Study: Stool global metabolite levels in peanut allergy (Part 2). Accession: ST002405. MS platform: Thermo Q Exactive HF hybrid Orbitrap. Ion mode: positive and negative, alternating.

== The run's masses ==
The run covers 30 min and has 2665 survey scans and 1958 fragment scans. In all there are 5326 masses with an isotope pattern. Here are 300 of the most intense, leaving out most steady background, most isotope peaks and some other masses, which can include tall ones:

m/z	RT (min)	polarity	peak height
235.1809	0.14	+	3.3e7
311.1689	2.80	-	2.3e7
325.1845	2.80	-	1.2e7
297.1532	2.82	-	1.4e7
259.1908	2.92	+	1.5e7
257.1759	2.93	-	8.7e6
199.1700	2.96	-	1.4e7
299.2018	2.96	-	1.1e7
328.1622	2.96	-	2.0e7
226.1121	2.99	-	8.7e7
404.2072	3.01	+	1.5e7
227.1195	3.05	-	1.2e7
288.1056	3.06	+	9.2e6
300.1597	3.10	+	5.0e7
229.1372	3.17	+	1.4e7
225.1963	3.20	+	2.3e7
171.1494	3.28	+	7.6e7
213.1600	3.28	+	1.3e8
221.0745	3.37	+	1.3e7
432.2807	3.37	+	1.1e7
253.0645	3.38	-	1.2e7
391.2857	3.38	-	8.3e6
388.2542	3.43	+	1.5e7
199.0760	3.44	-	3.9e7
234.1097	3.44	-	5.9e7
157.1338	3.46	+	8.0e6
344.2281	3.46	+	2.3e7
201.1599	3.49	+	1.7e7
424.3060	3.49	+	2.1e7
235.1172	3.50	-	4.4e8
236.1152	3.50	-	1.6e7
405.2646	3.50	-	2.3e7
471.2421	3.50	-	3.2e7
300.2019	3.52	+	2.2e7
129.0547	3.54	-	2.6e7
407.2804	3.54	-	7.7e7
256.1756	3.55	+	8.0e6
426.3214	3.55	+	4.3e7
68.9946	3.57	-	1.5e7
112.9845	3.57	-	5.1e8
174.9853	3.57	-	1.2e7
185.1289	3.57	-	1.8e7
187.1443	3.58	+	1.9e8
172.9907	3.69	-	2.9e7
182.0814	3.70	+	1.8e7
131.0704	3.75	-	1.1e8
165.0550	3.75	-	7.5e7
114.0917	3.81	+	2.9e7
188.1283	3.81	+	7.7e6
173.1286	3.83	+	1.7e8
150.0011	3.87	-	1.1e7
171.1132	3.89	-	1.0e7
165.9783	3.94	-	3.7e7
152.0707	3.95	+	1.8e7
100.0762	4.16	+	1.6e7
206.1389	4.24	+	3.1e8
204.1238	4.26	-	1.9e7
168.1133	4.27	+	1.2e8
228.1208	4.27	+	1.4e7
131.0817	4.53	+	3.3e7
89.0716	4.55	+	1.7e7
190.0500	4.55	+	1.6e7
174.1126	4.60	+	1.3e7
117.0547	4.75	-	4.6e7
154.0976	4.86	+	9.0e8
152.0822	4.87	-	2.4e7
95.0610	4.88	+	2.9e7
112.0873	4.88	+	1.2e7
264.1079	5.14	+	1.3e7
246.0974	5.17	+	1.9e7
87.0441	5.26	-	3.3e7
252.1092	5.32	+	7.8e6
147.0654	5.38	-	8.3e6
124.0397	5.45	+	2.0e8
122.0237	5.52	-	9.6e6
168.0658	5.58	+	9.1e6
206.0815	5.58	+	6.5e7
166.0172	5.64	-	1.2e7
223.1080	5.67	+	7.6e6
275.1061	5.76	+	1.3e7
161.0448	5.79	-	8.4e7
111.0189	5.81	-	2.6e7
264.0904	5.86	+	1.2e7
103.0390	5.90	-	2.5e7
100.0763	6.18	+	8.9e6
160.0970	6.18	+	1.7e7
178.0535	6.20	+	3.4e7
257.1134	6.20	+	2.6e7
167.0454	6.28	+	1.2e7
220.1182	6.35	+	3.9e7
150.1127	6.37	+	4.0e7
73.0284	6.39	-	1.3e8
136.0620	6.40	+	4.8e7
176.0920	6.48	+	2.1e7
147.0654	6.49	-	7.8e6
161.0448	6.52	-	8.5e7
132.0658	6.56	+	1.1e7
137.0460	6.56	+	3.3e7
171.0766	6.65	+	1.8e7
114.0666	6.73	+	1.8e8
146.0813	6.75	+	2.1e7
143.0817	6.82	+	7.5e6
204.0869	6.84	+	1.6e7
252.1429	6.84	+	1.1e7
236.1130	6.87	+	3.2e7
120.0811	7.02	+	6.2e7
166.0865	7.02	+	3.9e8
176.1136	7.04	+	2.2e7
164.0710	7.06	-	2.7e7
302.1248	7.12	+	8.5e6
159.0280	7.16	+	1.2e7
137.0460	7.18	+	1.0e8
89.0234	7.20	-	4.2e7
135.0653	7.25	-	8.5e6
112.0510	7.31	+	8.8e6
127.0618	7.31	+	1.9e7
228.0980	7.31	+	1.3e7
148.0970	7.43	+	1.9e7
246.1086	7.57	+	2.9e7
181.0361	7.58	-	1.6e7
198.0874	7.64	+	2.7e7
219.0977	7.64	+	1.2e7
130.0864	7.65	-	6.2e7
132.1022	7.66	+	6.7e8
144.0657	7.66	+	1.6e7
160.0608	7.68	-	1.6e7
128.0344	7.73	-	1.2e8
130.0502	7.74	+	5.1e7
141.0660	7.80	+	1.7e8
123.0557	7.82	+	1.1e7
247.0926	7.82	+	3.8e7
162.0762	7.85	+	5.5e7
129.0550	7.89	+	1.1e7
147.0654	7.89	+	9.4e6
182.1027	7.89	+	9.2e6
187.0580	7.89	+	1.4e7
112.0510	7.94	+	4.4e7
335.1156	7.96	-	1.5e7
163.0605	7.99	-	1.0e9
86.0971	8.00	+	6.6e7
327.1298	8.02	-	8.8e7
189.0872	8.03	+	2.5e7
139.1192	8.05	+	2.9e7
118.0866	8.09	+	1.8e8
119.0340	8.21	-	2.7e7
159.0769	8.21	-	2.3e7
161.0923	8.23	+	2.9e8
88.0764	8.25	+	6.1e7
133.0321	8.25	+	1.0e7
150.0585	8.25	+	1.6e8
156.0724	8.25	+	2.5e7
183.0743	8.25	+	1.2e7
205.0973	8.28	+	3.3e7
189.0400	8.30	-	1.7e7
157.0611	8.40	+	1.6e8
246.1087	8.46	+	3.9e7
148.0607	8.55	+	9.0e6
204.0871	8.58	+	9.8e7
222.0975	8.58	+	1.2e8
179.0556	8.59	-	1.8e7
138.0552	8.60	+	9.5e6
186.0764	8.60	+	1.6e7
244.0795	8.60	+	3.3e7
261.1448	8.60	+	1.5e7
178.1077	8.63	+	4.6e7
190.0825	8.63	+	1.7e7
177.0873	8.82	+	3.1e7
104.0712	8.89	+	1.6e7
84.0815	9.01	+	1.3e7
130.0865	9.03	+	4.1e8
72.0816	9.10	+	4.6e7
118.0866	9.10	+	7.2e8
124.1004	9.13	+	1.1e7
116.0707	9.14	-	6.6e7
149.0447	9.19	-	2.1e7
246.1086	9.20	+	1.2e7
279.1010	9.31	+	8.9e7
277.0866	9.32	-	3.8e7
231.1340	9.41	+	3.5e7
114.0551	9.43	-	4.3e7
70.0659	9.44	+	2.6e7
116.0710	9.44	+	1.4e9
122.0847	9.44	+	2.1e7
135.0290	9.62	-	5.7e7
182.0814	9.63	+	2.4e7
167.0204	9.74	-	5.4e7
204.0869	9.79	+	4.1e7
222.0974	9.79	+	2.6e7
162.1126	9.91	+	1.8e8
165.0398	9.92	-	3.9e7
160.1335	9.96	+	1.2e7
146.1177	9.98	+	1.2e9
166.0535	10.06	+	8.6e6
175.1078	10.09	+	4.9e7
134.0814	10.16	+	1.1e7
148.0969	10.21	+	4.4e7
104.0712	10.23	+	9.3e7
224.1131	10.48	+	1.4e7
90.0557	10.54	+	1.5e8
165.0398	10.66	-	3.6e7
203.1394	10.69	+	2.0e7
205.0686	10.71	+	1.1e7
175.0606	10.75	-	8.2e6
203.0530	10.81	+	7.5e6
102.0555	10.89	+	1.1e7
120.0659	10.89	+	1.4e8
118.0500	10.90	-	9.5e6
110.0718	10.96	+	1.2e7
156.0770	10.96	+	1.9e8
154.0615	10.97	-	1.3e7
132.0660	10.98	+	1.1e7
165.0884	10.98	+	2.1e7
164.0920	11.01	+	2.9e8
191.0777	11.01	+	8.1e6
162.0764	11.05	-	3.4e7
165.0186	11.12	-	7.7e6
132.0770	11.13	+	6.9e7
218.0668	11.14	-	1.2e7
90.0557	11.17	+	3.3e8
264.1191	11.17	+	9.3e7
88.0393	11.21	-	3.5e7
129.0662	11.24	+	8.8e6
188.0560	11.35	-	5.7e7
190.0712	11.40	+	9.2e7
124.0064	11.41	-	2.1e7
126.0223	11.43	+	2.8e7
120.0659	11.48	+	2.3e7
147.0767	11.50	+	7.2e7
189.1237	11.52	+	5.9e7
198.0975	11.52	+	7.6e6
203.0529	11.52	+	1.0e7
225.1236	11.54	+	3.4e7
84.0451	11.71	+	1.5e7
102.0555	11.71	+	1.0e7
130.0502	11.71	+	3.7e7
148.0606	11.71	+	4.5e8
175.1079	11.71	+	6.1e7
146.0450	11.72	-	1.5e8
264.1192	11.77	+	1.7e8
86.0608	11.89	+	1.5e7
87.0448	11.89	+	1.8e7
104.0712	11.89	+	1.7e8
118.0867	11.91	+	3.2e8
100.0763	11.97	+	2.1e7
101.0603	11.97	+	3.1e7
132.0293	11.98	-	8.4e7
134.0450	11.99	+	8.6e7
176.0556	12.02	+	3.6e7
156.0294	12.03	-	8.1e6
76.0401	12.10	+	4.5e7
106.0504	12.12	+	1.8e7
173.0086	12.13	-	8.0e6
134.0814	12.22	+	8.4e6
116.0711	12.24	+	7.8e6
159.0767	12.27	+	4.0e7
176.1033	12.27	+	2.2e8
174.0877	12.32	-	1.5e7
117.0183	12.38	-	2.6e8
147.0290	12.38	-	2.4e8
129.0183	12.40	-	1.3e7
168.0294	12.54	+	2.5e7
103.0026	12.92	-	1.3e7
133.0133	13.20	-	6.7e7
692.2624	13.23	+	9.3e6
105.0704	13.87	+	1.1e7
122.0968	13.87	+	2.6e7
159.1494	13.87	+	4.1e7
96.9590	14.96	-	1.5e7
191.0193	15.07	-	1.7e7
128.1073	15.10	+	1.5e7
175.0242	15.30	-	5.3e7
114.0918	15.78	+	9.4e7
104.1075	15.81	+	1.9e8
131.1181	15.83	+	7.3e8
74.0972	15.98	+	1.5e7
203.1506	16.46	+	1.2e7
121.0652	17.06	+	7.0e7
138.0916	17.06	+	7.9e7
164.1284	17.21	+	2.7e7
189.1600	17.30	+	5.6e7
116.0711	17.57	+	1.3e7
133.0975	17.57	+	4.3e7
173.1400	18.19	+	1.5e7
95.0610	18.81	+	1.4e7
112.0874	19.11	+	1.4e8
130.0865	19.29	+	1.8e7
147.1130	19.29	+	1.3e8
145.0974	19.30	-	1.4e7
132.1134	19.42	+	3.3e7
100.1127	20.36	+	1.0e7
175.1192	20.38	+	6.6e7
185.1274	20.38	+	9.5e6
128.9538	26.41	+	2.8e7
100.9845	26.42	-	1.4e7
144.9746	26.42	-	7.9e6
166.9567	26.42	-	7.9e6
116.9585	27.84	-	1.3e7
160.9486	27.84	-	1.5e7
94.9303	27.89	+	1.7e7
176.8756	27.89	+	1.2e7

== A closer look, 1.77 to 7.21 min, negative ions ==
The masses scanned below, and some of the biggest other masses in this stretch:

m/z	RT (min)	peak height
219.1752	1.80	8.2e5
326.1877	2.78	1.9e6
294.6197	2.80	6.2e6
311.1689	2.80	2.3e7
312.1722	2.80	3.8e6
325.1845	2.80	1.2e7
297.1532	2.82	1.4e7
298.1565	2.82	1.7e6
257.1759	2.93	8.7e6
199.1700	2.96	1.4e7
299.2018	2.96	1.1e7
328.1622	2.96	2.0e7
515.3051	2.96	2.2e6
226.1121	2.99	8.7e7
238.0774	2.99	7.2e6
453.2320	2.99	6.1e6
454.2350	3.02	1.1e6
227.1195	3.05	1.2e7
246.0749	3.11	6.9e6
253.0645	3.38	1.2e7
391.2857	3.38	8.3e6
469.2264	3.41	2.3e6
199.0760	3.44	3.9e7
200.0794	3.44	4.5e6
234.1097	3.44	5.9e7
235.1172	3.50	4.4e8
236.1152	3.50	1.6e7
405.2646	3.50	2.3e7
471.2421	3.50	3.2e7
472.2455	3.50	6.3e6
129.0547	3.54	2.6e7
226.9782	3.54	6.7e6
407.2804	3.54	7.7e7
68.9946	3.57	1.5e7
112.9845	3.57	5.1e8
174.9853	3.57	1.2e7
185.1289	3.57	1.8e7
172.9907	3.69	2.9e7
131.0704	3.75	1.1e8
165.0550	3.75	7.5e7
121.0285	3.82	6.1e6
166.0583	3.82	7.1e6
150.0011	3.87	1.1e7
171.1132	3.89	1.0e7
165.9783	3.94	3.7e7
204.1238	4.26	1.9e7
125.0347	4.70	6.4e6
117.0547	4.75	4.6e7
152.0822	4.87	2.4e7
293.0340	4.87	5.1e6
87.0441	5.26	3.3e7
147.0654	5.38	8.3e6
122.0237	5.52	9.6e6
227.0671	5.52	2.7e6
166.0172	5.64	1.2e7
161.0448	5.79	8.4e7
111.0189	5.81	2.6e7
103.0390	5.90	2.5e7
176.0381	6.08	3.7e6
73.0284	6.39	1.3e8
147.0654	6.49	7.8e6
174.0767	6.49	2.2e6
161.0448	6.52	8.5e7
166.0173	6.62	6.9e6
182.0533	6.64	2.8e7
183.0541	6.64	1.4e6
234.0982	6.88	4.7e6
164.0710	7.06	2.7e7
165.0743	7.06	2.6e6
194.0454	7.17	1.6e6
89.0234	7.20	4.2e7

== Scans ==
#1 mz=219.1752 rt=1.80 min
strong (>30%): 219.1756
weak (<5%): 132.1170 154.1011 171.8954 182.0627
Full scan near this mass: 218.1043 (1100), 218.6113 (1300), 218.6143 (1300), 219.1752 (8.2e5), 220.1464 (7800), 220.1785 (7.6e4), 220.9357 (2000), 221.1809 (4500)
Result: Best ion formula, uncertain: C15H23O-.

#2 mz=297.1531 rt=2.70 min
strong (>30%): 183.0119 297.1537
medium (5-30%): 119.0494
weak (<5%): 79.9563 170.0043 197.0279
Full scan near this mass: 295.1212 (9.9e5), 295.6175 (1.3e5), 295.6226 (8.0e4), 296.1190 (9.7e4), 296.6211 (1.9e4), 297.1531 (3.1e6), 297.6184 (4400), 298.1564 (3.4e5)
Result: Tentatively 4-decan-3-ylbenzenesulfonic acid, CCCCCCCC(CC)c1ccc(S(=O)(=O)O)cc1 or a related isomer (C16H26O3S, [M-H]-). Estimated probability 0.51. Likely class: Benzene and substituted derivatives.
Peak assignments: 297.1537 C16H25O3S- (precursor); 197.0279 C9H9O3S-; 183.0119 C8H7O3S-
Chance of each structure for C16H26O3S [M-H]-: 0.26 4-decan-3-ylbenzenesulfonic acid, CCCCCCCC(CC)c1ccc(S(=O)(=O)O)cc1; 0.13 4-decan-5-ylbenzenesulfonic acid, CCCCCC(CCCC)c1ccc(S(=O)(=O)O)cc1; 0.10 C10-LAS, CCCCCCC(CCC)c1ccc(S(=O)(=O)O)cc1; 0.09 4-decan-2-ylbenzenesulfonic acid, CCCCCCCCC(C)c1ccc(S(=O)(=O)O)cc1; 0.42 other

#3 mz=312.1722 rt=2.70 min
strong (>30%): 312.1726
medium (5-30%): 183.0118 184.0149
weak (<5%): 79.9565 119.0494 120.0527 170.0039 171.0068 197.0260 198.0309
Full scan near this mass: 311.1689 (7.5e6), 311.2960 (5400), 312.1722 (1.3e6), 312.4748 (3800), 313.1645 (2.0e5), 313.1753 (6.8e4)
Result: The ion is C17H27O3S-. The selected precursor is its M+1 isotope peak.

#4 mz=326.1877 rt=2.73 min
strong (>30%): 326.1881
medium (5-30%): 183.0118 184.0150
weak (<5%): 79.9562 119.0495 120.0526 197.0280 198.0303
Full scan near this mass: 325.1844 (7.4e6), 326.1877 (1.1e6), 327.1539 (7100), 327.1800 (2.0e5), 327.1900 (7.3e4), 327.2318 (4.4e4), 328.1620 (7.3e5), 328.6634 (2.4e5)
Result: Likely formula C18H30O3S ([M-H]-, ion C18H29O3S-). Estimated probability 0.84. Likely class: Benzene and substituted derivatives. The selected precursor is its M+1 isotope peak.

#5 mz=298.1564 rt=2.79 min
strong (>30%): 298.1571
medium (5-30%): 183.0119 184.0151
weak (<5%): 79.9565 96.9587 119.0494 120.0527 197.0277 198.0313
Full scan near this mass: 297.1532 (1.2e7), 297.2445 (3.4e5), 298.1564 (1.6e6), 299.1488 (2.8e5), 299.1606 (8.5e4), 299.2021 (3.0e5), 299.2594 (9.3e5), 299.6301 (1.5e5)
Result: The ion is C16H25O3S-. The selected precursor is its M+1 isotope peak.

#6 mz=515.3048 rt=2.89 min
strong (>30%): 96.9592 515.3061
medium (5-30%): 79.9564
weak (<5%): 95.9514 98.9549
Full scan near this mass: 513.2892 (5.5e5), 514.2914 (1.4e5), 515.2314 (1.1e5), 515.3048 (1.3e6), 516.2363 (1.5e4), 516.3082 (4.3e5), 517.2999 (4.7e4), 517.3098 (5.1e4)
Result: Likely formula C27H48O7S ([M-H]-, ion C27H47O7S-).

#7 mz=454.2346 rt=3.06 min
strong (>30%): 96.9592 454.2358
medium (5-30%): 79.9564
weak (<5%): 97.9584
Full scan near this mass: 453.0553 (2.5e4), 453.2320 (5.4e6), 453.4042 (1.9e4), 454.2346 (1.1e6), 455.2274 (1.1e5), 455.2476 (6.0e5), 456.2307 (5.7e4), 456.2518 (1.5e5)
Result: Best ion formula, uncertain: C24H37O6S-. The selected precursor is its M+1 isotope peak.

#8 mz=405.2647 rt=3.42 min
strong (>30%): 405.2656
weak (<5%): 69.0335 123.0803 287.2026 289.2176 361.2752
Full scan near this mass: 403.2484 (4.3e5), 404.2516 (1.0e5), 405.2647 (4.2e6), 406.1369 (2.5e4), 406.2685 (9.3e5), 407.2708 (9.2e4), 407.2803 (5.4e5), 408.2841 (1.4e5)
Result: The ion is C24H37O5-. Estimated probability 1.00. Likely class: Steroids and steroid derivatives.
Peak assignments: 405.2656 C24H37O5- (precursor); 361.2752 C23H37O3-; 289.2176 C19H29O2-; 287.2026 C19H27O2-

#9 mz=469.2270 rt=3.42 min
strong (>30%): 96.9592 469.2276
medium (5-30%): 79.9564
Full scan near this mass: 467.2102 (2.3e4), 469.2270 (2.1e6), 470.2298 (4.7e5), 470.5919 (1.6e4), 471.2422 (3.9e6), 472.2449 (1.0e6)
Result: Likely formula C24H38O7S ([M-H]-, ion C24H37O7S-).

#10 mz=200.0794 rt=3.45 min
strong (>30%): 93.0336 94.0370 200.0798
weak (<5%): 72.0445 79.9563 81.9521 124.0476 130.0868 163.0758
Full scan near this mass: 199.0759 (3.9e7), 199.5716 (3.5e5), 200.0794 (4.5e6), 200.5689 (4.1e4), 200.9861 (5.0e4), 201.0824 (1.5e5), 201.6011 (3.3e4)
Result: Best ion formula, uncertain: C13H11O2-. The selected precursor is its M+1 isotope peak.

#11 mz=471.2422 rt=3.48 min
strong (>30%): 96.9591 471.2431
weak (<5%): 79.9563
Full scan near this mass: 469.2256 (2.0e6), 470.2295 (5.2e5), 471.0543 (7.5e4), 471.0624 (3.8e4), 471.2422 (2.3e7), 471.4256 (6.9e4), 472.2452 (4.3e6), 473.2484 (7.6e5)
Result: Best ion formula, uncertain: C24H39O7S-. This scan alone may not settle the call.

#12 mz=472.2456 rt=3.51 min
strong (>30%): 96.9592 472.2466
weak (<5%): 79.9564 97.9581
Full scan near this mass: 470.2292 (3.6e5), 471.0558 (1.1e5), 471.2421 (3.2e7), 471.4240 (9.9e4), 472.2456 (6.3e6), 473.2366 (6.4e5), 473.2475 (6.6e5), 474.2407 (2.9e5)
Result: The ion is C24H39O7S-. The selected precursor is its M+1 isotope peak.

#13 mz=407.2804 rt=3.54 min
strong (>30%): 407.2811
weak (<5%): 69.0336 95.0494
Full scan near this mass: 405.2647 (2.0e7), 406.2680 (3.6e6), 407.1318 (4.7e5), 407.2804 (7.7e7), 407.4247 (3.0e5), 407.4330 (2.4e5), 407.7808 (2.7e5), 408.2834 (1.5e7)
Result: Best ion formula, uncertain: C24H39O5-.

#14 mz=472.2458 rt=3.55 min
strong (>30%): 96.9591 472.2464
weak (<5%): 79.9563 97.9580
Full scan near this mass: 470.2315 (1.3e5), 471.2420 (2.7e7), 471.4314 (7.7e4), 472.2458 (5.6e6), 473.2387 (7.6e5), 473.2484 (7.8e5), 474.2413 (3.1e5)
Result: The ion is C24H39O7S-. The selected precursor is its M+1 isotope peak.

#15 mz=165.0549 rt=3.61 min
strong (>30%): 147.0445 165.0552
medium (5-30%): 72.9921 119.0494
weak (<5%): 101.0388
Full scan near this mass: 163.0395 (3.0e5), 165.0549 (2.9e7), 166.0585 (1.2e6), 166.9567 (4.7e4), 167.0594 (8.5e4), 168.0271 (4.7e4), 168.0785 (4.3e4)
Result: Best ion formula, uncertain: C9H9O3-. This spectrum alone may not be enough to confirm it. Estimated probability 0.62.
Peak assignments: 165.0552 C9H9O3- (precursor); 147.0445 C9H7O2-

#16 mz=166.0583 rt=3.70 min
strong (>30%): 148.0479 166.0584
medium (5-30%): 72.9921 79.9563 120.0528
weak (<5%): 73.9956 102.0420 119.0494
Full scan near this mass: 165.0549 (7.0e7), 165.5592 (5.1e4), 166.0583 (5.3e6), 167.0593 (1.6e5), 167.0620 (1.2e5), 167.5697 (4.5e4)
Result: Best ion formula, uncertain: C9H9O3-. The selected precursor is its M+1 isotope peak.

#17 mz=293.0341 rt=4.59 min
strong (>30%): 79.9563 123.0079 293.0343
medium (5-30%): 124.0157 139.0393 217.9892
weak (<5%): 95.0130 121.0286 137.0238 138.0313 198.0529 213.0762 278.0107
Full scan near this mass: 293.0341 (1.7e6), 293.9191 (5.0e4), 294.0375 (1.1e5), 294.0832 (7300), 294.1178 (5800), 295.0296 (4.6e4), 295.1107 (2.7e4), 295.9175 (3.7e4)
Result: Likely formula C10H14O8S ([M-H]-, ion C10H13O8S-).

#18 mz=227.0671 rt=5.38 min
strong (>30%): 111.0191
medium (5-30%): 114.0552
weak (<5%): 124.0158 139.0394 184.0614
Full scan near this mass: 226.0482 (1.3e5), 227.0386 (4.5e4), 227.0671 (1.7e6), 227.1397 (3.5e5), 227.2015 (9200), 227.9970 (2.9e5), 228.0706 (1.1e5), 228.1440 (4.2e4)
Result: The ion is C9H11N2O5-.

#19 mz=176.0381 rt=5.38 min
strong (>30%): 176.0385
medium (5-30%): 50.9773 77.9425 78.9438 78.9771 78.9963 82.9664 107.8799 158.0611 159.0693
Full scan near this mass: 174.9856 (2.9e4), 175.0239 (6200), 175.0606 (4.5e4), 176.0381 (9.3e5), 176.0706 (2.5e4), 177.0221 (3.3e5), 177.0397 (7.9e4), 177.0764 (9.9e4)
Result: Reads as inorganic or metal-containing ion. Estimated probability 0.65.

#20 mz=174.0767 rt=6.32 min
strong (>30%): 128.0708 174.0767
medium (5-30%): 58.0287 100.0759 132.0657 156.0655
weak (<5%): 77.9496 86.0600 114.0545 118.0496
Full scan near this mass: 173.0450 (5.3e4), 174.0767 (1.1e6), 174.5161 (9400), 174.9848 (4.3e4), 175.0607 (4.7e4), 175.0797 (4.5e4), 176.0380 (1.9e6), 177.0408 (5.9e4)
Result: Mass differences fit H2O to 156.0655, C2H2O to 132.0657, CH2O2 to 128.0708, C2H2O3 to 100.0759.

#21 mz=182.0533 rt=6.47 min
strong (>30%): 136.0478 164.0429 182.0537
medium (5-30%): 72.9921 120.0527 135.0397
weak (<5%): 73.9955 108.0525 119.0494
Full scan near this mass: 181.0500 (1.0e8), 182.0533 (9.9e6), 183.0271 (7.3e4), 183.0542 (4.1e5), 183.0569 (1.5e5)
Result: Mass differences fit H2O to 164.0429, CH2O2 to 136.0478.

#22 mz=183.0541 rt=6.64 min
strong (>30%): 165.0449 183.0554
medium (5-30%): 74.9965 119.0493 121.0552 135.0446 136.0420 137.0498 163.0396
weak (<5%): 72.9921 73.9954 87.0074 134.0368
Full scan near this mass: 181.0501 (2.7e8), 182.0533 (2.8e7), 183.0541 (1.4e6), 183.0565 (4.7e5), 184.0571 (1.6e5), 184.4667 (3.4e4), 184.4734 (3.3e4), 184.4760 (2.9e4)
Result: Candidate ion formulas, none certain: C5H12ClN2O3-, score 0.16. Mass differences fit CH2O2 to 137.0498.

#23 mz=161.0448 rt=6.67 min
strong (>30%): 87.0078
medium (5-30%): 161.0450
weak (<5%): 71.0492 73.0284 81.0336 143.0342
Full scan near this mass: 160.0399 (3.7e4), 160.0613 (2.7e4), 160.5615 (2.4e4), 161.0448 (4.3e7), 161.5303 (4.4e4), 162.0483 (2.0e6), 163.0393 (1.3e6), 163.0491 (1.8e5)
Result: Best ion formula, uncertain: C6H9O5-. May be an in-source fragment.

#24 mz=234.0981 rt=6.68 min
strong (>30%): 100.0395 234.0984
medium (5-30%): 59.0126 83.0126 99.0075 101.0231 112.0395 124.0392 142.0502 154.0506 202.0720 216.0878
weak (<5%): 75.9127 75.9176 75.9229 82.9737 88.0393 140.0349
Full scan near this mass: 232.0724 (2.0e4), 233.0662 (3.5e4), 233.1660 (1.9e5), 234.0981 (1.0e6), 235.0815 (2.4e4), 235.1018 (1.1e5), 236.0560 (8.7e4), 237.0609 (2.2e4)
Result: Mass differences fit H2O to 216.0878, CH4O to 202.0720.

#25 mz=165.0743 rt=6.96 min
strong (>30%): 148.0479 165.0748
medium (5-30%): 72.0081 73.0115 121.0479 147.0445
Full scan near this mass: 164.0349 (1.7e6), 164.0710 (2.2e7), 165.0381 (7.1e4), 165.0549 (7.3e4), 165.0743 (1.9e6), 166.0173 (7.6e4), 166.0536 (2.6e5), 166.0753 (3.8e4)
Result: Best ion formula, uncertain: C9H10NO2-. The selected precursor is its M+1 isotope peak.

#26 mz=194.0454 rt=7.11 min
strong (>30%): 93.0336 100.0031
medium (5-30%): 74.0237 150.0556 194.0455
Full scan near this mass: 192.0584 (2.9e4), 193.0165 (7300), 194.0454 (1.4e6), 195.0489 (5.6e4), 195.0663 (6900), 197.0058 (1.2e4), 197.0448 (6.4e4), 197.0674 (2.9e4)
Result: Best ion formula, uncertain: C9H8NO4-. This spectrum alone may not be enough to confirm it.

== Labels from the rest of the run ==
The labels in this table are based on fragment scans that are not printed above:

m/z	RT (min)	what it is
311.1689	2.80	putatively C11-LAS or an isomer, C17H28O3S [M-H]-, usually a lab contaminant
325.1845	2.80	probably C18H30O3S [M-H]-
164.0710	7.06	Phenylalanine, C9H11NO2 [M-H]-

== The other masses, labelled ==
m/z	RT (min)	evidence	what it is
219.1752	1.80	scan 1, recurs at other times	tentatively C15H23O- (perhaps background, or a peak's tail)
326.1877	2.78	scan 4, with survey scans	probably an isotope peak of 325.1845
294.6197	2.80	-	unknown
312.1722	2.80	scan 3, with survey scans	probably an isotope peak of 311.1689
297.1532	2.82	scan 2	tentatively 4-decan-3-ylbenzenesulfonic acid or an isomer, C16H26O3S [M-H]-, usually a lab contaminant
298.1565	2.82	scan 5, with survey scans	probably an isotope peak of 297.1532
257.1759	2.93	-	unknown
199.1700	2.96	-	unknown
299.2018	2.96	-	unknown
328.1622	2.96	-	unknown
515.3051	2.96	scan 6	probably C27H48O7S [M-H]-
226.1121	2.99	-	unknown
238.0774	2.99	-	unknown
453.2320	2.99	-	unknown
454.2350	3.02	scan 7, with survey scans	probably an isotope peak of 453.2320
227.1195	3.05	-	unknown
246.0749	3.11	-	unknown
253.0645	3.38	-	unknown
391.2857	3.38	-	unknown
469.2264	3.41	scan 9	probably C24H38O7S [M-H]-
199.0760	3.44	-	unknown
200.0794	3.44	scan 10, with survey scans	probably an isotope peak of 199.0760
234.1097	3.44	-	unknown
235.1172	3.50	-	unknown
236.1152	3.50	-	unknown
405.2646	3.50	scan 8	C24H37O5-
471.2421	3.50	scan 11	tentatively C24H39O7S-
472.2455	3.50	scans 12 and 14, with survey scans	probably an isotope peak of 471.2421
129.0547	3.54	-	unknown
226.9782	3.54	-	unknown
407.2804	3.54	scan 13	tentatively C24H39O5-
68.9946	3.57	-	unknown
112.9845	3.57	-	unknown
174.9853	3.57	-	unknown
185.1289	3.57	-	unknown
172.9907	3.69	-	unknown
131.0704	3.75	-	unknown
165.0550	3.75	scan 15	tentatively C9H9O3-
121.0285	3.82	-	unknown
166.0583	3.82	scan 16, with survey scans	probably an isotope peak of 165.0550
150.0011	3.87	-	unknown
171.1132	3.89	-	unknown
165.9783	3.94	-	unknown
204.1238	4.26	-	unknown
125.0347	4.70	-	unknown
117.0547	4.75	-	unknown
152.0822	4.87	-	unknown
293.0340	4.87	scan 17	probably C10H14O8S [M-H]-
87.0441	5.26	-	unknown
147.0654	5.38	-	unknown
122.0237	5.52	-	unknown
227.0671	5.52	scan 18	probably C9H11N2O5-
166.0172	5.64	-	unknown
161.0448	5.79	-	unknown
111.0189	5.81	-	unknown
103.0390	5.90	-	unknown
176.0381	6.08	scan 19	probably an inorganic or metal-containing ion
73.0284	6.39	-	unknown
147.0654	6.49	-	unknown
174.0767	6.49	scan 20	unknown
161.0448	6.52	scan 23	tentatively C6H9O5-
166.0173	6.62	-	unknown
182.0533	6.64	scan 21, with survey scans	probably an isotope peak of 181.0501
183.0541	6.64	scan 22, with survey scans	probably an isotope peak of 181.0501
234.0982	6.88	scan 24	unknown
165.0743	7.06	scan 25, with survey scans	probably an isotope peak of 164.0710
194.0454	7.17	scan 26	tentatively C9H8NO4-
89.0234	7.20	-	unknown